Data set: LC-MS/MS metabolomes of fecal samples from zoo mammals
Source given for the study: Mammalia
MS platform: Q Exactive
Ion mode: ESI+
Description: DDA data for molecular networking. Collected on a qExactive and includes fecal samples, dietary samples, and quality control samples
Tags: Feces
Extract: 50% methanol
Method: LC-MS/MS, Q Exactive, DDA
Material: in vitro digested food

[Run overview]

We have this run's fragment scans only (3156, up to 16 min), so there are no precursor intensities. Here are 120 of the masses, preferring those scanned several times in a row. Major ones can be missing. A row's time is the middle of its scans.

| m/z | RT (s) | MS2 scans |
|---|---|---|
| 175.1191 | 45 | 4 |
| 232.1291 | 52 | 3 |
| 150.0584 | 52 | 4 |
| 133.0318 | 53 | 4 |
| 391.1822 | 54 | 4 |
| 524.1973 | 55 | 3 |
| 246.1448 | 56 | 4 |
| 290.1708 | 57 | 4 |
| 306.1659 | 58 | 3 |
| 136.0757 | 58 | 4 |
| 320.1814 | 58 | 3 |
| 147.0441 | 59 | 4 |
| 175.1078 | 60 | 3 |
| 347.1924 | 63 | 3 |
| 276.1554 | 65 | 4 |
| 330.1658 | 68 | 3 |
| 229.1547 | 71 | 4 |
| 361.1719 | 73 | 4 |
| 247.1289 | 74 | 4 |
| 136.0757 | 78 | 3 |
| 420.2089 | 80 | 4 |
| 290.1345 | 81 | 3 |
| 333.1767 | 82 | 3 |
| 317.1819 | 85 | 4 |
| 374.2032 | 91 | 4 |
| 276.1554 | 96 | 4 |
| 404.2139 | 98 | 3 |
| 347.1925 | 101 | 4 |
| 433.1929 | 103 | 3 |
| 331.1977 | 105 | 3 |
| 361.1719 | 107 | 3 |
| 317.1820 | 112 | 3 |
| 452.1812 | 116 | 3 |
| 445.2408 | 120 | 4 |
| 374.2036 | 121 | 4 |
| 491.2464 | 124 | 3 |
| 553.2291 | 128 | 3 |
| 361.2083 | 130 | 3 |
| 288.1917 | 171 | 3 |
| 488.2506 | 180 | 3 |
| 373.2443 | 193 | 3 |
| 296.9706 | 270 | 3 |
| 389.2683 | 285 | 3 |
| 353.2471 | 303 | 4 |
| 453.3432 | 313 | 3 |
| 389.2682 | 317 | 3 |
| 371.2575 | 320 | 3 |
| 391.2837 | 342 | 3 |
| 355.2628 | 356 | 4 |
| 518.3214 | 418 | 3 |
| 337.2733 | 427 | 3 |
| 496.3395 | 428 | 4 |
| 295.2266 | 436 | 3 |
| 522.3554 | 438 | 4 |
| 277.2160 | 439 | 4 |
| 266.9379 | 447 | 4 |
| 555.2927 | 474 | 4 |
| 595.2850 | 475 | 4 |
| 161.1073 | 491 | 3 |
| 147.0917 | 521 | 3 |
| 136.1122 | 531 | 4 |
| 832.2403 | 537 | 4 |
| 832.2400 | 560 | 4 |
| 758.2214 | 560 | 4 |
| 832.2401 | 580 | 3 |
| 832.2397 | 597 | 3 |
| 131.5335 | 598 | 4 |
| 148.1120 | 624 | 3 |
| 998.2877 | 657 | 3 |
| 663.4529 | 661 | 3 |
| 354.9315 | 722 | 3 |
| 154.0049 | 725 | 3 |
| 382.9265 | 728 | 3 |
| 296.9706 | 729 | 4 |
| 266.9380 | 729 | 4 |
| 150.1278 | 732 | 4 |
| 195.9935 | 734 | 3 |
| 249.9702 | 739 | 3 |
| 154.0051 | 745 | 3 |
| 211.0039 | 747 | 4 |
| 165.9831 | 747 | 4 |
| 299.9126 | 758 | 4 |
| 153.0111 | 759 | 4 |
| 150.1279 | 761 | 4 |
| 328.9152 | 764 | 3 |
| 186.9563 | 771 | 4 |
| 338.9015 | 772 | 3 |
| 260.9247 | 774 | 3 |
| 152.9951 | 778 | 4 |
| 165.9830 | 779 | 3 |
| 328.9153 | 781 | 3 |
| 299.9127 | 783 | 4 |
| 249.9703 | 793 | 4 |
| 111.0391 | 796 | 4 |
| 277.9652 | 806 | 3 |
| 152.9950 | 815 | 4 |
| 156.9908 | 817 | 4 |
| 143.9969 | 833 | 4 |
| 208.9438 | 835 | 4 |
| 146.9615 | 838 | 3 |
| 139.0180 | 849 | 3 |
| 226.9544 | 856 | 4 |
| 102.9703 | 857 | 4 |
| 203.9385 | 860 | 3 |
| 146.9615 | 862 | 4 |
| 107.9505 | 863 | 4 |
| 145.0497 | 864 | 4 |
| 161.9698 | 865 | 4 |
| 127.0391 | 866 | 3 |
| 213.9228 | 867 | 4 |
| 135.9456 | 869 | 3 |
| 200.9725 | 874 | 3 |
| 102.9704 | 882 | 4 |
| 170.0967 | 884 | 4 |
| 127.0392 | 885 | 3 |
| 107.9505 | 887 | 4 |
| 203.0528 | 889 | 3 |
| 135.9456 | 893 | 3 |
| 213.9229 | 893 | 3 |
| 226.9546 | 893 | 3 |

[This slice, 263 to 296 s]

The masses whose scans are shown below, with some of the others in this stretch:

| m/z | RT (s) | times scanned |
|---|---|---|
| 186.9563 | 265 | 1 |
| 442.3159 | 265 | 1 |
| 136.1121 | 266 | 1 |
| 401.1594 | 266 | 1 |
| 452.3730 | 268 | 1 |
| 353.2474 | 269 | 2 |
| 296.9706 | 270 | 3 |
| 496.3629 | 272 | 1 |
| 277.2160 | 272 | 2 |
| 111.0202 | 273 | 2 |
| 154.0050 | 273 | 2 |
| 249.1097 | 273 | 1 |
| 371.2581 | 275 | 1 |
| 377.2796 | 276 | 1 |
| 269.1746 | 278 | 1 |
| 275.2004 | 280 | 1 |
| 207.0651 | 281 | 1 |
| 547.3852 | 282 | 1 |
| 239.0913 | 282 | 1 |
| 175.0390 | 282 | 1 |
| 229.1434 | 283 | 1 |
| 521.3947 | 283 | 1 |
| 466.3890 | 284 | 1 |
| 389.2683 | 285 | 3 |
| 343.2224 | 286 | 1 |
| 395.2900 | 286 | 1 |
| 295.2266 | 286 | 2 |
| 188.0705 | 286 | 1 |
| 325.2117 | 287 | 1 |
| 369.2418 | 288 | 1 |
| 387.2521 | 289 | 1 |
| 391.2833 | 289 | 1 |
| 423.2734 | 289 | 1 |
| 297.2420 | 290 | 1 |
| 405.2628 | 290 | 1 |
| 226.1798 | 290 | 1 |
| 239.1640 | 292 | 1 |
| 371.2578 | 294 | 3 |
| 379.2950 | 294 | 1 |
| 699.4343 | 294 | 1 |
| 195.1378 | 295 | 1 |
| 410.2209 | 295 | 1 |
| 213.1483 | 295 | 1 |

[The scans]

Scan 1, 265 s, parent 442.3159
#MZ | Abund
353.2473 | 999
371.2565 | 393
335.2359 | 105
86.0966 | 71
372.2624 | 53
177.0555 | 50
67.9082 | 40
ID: [M+NH4]+ of C24H40O6; best candidate, uncertain: CC(CCC(=O)O)C1CCC2C3C(O)C(O)C4CC(O)CCC4(C)C3CC(O)C12C. Confidence 0.66.
Assigned peaks: 353.2473 C24H33O2+; 177.0555 C10H9O3+
Chance of each structure for C24H40O6 [M+NH4]+: CC(CCC(=O)O)C1CCC2C3C(O)C(O)C4CC(O)CCC4(C)C3CC(O)C12C (0.66); CC(CCC(=O)O)C1CCC2C3C(O)CC4(O)CC(O)CCC4(C)C3CC(O)C12C (0.04); 2b-Hydroxycholate, CC(CCC(=O)O)C1CCC2C3C(O)CC4CC(O)C(O)CC4(C)C3CC(O)C12C (0.03); not listed (0.27)

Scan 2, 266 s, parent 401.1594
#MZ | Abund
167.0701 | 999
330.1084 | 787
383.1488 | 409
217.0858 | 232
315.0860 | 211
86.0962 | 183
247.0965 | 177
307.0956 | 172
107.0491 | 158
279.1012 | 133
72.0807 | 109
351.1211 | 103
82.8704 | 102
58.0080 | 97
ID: Losses from the precursor: H2O to 383.1488. Low-mass fragments fit 107.0491 C7H7O+, 86.0962 C5H12N+, 72.0807 C4H10N+.

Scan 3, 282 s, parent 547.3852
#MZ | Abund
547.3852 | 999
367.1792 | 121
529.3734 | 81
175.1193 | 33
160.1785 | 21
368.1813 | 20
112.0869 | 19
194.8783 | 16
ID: Ion formula probably C30H51N4O5+. This scan alone may not settle the call.

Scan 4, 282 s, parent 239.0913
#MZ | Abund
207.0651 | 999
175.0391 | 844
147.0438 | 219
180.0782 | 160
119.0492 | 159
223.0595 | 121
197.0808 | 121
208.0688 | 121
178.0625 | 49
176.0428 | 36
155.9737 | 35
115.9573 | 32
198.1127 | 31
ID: [M+H]+ of C12H14O5, probably Methyl sinapate, COC(=O)C=Cc1cc(OC)c(O)c(OC)c1. Confidence 0.73. Class: Cinnamic acids and derivatives.
Assigned peaks: 223.0595 C11H11O5+; 207.0651 C11H11O4+; 197.0808 C10H13O4+; 180.0782 C10H12O3+•; 175.0391 C10H7O3+; 147.0438 C9H7O2+ coumaroyl acylium; 119.0492 C8H7O+
Chance of each structure for C12H14O5 [M+H]+: Methyl sinapate, COC(=O)C=Cc1cc(OC)c(O)c(OC)c1 (0.73); methyl 5-hydroxy-4-methoxy-2-(1-methoxyethenyl)benzoate, C=C(OC)c1cc(OC)c(O)cc1C(=O)OC (0.07); not listed (0.20)

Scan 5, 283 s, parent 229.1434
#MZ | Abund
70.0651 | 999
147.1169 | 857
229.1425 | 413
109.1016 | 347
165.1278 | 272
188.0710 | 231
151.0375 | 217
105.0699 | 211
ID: Losses from the precursor: CH2O2 + H2O to 165.1278. Low-mass fragments fit 165.1278 C11H17O+, 109.1016 C8H13+, 70.0651 C4H8N+.

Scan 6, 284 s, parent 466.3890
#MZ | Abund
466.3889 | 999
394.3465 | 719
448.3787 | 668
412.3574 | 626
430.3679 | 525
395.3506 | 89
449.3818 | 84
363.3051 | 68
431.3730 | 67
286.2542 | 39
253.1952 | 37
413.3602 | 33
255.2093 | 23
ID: Ion C28H52NO4+, likely [M+H]+ of C28H51NO4; structure open. Confidence 0.98. Class: Steroids and steroid derivatives.
Assigned peaks: 466.3889 C28H52NO4+ (precursor); 448.3787 C28H50NO3+; 430.3679 C28H48NO2+; 412.3574 C28H46NO+; 394.3465 C28H44N+; 363.3051 C27H39+; 253.1952 C19H25+

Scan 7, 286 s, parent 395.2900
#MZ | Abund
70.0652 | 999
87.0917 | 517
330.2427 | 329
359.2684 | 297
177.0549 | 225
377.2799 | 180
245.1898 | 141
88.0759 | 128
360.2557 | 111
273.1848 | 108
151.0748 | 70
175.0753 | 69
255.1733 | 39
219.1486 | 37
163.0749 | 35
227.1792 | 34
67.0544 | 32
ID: Ion C22H39N2O4+, likely [M+H]+ of C22H38N2O4; structure open. Confidence 0.83.
Assigned peaks: 377.2799 C22H37N2O3+; 359.2684 C22H35N2O2+; 330.2427 C21H32NO2+; 245.1898 C17H25O+; 177.0549 C10H9O3+; 175.0753 C11H11O2+; 151.0748 C9H11O2+; 88.0759 C4H10NO+; 87.0917 C4H11N2+; 70.0652 C4H8N+

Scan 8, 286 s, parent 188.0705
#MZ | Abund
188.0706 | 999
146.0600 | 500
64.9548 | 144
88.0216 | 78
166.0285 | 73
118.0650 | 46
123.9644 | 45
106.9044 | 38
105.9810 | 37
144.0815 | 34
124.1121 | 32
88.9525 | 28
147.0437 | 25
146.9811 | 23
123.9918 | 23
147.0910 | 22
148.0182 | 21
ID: The ion is C11H10NO2+. Confidence 0.99.
Assigned peaks: 188.0706 C11H10NO2+ (precursor); 147.0437 C9H7O2+; 146.0600 C9H8NO+; 144.0815 C10H10N+; 118.0650 C8H8N+

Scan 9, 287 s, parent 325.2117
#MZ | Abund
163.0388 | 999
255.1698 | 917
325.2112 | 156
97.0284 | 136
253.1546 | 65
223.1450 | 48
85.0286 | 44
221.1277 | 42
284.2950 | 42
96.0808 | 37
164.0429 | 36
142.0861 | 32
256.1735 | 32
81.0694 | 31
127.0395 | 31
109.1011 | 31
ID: The ion is C17H29N2O4+. This ion alone may not settle the call. Confidence 0.95.
Assigned peaks: 325.2112 C17H29N2O4+ (precursor); 255.1698 C13H23N2O3+; 253.1546 C13H21N2O3+; 223.1450 C12H19N2O2+; 221.1277 C12H17N2O2+; 163.0388 C9H7O3+; 97.0284 C5H5O2+; 85.0286 C4H5O2+

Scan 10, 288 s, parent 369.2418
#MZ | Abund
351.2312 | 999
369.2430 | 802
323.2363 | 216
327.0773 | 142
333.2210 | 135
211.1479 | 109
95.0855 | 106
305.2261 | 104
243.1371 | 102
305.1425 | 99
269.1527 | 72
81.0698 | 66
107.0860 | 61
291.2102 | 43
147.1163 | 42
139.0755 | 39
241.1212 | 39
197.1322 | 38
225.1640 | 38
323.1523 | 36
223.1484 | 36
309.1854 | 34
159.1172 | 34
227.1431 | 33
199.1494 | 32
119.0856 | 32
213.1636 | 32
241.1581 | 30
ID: The ion is C24H33O3+. Confidence 0.99. Class: Steroids and steroid derivatives.
Assigned peaks: 369.2430 C24H33O3+ (precursor); 351.2312 C24H31O2+; 333.2210 C24H29O+; 323.2363 C23H31O+; 305.2261 C23H29+; 291.2102 C22H27+; 269.1527 C18H21O2+; 243.1371 C16H19O2+; 211.1479 C16H19+; 147.1163 C11H15+; 107.0860 C8H11+; 95.0855 C7H11+; 81.0698 C6H9+

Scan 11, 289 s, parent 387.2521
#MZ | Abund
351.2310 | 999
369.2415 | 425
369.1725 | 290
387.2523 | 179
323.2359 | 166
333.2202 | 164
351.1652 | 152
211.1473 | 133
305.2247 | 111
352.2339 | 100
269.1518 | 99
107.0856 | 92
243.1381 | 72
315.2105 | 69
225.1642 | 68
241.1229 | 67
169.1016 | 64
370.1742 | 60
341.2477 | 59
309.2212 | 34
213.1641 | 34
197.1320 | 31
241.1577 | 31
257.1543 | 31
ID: Ion C24H35O4+, likely [M+H]+ of C24H34O4; structure open. Confidence 0.73. Class: Steroids and steroid derivatives.
Assigned peaks: 387.2523 C24H35O4+ (precursor); 369.2415 C24H33O3+; 351.2310 C24H31O2+; 341.2477 C23H33O2+; 333.2202 C24H29O+; 323.2359 C23H31O+; 315.2105 C24H27+; 243.1381 C16H19O2+; 241.1229 C16H17O2+; 225.1642 C17H21+; 211.1473 C16H19+; 169.1016 C13H13+; 107.0856 C8H11+
Chance of each structure for C24H34O4 [M+H]+: 12alpha-hydroxy-3-oxochola-4,6-dien-24-oate, CC(CCC(=O)O)C1CCC2C3C=CC4=CC(=O)CCC4(C)C3CC(O)C12C (0.11); not listed (0.89)

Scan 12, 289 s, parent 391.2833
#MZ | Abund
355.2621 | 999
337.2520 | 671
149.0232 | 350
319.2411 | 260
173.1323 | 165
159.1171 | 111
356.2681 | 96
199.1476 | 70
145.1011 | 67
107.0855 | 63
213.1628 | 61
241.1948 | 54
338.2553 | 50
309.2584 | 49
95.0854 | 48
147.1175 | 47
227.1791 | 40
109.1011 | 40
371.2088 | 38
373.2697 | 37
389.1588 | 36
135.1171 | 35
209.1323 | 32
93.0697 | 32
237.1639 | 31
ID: The ion is C24H39O4+. Confidence 1.00.
Assigned peaks: 355.2621 C24H35O2+; 337.2520 C24H33O+; 319.2411 C24H31+; 309.2584 C23H33+; 241.1948 C18H25+; 227.1791 C17H23+; 213.1628 C16H21+; 199.1476 C15H19+; 173.1323 C13H17+; 159.1171 C12H15+; 149.0232 C8H5O3+; 147.1175 C11H15+; 145.1011 C11H13+; 107.0855 C8H11+; 95.0854 C7H11+

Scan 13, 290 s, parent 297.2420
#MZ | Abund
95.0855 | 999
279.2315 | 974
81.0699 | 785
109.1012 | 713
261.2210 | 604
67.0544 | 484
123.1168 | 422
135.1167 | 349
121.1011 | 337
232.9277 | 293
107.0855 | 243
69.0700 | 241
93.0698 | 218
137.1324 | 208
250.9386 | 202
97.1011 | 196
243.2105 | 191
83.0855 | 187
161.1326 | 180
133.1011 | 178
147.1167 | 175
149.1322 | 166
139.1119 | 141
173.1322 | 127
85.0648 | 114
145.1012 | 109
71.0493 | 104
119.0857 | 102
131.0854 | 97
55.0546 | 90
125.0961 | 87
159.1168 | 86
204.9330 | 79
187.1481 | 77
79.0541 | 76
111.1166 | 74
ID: The ion is C18H33O3+. Confidence 1.00.
Assigned peaks: 279.2315 C18H31O2+; 261.2210 C18H29O+; 243.2105 C18H27+; 161.1326 C12H17+; 159.1168 C12H15+; 149.1322 C11H17+; 147.1167 C11H15+; 145.1012 C11H13+; 139.1119 C9H15O+; 137.1324 C10H17+; 135.1167 C10H15+; 133.1011 C10H13+; 131.0854 C10H11+; 125.0961 C8H13O+; 123.1168 C9H15+; 121.1011 C9H13+; 119.0857 C9H11+; 111.1166 C8H15+; 109.1012 C8H13+; 107.0855 C8H11+; 97.1011 C7H13+; 95.0855 C7H11+; 93.0698 C7H9+; 85.0648 C5H9O+; 83.0855 C6H11+; 81.0699 C6H9+; 79.0541 C6H7+; 71.0493 C4H7O+; 69.0700 C5H9+; 67.0544 C5H7+; 55.0546 C4H7+

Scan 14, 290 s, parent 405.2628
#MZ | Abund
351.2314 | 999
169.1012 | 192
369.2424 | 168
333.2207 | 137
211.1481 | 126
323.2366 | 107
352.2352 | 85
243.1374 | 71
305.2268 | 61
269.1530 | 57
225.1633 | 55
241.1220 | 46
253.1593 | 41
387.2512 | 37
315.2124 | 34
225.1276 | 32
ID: Ion C24H37O5+, likely [M+H]+ of C24H36O5; structure open. Confidence 0.82. Class: Steroids and steroid derivatives.
Assigned peaks: 369.2424 C24H33O3+; 351.2314 C24H31O2+; 333.2207 C24H29O+; 323.2366 C23H31O+; 305.2268 C23H29+; 243.1374 C16H19O2+; 225.1633 C17H21+; 211.1481 C16H19+; 169.1012 C13H13+
Chance of each structure for C24H36O5 [M+H]+: 7beta-hydroxy-3,12-dioxo-5beta-cholan-24-oate, CC(CCC(=O)O)C1CCC2C3C(O)CC4CC(=O)CCC4(C)C3CC(=O)C12C (0.08); CC(CCC(=O)O)C1CC(=O)C2=C3CCC4CC(O)CCC4(C)C3CC(O)C21C (0.08); not listed (0.84)

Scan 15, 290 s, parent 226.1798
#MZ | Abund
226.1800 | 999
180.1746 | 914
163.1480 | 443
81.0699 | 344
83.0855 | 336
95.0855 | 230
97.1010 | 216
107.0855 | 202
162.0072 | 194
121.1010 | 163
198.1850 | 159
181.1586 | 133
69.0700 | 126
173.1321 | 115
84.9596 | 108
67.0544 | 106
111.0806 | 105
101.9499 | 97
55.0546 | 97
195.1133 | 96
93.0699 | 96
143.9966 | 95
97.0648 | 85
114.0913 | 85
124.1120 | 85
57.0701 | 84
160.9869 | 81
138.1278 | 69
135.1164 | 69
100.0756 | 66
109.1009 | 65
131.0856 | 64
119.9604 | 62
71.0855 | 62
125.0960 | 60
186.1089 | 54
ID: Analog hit: FA 13:1;O2 | [M+H-H2O]+ | delta -0.9840 | +HN -O. That gives C13H24NO2+. The formula is firmer than the structure.
Assigned peaks: 226.1800 C13H24NO2+ (precursor); 181.1586 C12H21O+; 180.1746 C12H22N+; 163.1480 C12H19+; 138.1278 C9H16N+; 135.1164 C10H15+; 125.0960 C8H13O+; 124.1120 C8H14N+; 121.1010 C9H13+; 114.0913 C6H12NO+; 111.0806 C7H11O+; 109.1009 C8H13+; 107.0855 C8H11+; 100.0756 C5H10NO+; 97.1010 C7H13+; 97.0648 C6H9O+; 95.0855 C7H11+; 93.0699 C7H9+; 83.0855 C6H11+; 81.0699 C6H9+; 71.0855 C5H11+; 69.0700 C5H9+; 67.0544 C5H7+; 57.0701 C4H9+; 55.0546 C4H7+

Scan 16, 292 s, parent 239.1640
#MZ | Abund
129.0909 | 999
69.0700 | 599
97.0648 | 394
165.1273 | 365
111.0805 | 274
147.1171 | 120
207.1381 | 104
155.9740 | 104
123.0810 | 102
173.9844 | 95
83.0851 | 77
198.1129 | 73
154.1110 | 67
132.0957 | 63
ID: Ion formula probably C14H23O3+. Confidence 0.86.
Assigned peaks: 207.1381 C13H19O2+; 165.1273 C11H17O+; 147.1171 C11H15+; 129.0909 C7H13O2+; 123.0810 C8H11O+; 111.0805 C7H11O+; 97.0648 C6H9O+; 83.0851 C6H11+; 69.0700 C5H9+

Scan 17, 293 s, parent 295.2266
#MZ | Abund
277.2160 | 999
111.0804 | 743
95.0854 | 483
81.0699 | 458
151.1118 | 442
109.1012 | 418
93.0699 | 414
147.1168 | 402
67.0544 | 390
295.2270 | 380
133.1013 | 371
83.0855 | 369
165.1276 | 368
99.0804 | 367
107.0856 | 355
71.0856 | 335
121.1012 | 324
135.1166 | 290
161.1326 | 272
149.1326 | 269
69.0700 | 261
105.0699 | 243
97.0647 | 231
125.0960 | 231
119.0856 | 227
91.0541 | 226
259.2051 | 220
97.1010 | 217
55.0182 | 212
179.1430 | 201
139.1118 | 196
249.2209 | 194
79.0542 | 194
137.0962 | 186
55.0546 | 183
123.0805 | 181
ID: The ion is C18H31O3+. Confidence 1.00.
Assigned peaks: 295.2270 C18H31O3+ (precursor); 277.2160 C18H29O2+; 259.2051 C18H27O+; 249.2209 C17H29O+; 179.1430 C12H19O+; 165.1276 C11H17O+; 161.1326 C12H17+; 151.1118 C10H15O+; 149.1326 C11H17+; 147.1168 C11H15+; 139.1118 C9H15O+; 137.0962 C9H13O+; 135.1166 C10H15+; 133.1013 C10H13+; 125.0960 C8H13O+; 123.0805 C8H11O+; 121.1012 C9H13+; 119.0856 C9H11+; 111.0804 C7H11O+; 109.1012 C8H13+; 107.0856 C8H11+; 105.0699 C8H9+; 99.0804 C6H11O+; 97.1010 C7H13+; 97.0647 C6H9O+; 95.0854 C7H11+; 93.0699 C7H9+; 91.0541 C7H7+; 83.0855 C6H11+; 81.0699 C6H9+; 79.0542 C6H7+; 71.0856 C5H11+; 69.0700 C5H9+; 67.0544 C5H7+; 55.0546 C4H7+; 55.0182 C3H3O+

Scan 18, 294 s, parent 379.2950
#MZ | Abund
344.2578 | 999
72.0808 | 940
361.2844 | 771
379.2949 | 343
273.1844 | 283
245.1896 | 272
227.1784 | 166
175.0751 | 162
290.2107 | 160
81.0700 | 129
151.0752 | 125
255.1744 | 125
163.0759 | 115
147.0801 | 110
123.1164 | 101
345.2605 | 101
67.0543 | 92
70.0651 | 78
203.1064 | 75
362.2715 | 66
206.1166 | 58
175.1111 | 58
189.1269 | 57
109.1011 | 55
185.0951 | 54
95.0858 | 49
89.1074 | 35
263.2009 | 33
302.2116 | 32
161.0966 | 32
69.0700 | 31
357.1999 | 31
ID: Ion C22H39N2O3+, likely [M+H]+ of C22H38N2O3; structure open. Confidence 0.88.
Assigned peaks: 379.2949 C22H39N2O3+ (precursor); 361.2844 C22H37N2O2+; 344.2578 C22H34NO2+; 290.2107 C18H28NO2+; 245.1896 C17H25O+; 206.1166 C12H16NO2+; 203.1064 C13H15O2+; 189.1269 C13H17O+; 185.0951 C13H13O+; 175.1111 C12H15O+; 175.0751 C11H11O2+; 163.0759 C10H11O2+; 151.0752 C9H11O2+; 147.0801 C10H11O+; 123.1164 C9H15+; 109.1011 C8H13+; 95.0858 C7H11+; 81.0700 C6H9+; 72.0808 C4H10N+; 70.0651 C4H8N+; 67.0543 C5H7+

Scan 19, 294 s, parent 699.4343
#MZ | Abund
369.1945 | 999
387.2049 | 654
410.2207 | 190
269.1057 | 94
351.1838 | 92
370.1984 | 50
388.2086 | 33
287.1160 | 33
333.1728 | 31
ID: Candidate ion formulas, none certain: C36H64N2O9P+ 0.16.

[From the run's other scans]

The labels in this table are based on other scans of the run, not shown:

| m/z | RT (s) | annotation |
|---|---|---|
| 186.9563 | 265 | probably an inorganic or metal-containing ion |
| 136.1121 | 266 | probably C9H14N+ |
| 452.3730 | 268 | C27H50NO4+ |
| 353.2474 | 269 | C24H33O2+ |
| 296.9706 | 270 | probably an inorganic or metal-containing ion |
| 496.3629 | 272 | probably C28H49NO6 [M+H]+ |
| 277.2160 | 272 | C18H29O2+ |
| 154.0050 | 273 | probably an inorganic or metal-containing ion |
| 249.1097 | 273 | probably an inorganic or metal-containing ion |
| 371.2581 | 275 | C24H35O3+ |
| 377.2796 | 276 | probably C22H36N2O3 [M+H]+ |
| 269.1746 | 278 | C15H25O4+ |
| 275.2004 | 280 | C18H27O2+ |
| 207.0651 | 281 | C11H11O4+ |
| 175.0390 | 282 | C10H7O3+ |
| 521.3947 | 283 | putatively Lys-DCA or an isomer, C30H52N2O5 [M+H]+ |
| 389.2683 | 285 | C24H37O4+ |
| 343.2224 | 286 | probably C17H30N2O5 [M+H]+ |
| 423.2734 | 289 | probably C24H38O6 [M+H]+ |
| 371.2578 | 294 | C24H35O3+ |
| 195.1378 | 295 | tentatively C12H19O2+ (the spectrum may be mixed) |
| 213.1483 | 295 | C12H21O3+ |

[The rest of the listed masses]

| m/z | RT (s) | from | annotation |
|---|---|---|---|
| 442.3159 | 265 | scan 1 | tentatively CC(CCC(=O)O)C1CCC2C3C(O)C(O)C4CC(O)CCC4(C)C3CC(O)C12C, C24H40O6 [M+NH4]+ |
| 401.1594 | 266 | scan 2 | unknown |
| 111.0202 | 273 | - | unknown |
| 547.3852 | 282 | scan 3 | tentatively C30H51N4O5+ |
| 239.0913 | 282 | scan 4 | likely Methyl sinapate, C12H14O5 [M+H]+ |
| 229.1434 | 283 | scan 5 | unknown |
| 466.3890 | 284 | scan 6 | probably C28H51NO4 [M+H]+ |
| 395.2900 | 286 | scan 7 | probably C22H38N2O4 [M+H]+ |
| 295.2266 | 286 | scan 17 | C18H31O3+ |
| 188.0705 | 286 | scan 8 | C11H10NO2+ |
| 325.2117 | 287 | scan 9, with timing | probably [M+H-H2O]+ of the molecule that gives 343.2224 (C17H30N2O5) |
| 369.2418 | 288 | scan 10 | C24H33O3+ |
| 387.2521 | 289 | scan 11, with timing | probably [M+H-2H2O]+ of the molecule that gives 423.2734 (C24H38O6) |
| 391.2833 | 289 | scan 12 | C24H39O4+ |
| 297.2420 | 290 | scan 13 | C18H33O3+ |
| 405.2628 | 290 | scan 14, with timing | probably [M+H-H2O]+ of the molecule that gives 423.2734 (C24H38O6) |
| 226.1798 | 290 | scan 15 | C13H24NO2+ |
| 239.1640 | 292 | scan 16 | tentatively C14H23O3+ |
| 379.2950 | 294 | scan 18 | probably C22H38N2O3 [M+H]+ |
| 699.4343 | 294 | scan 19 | unknown |
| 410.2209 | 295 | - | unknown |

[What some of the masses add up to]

- At 286 s, 2 masses probably come from one molecule, C17H30N2O5: 343.2224 [M+H]+ and 325.2117 [M+H-H2O]+.
- At 289 s, 3 masses probably come from one molecule, C24H38O6: 423.2734 [M+H]+, 405.2628 [M+H-H2O]+ and 387.2521 [M+H-2H2O]+.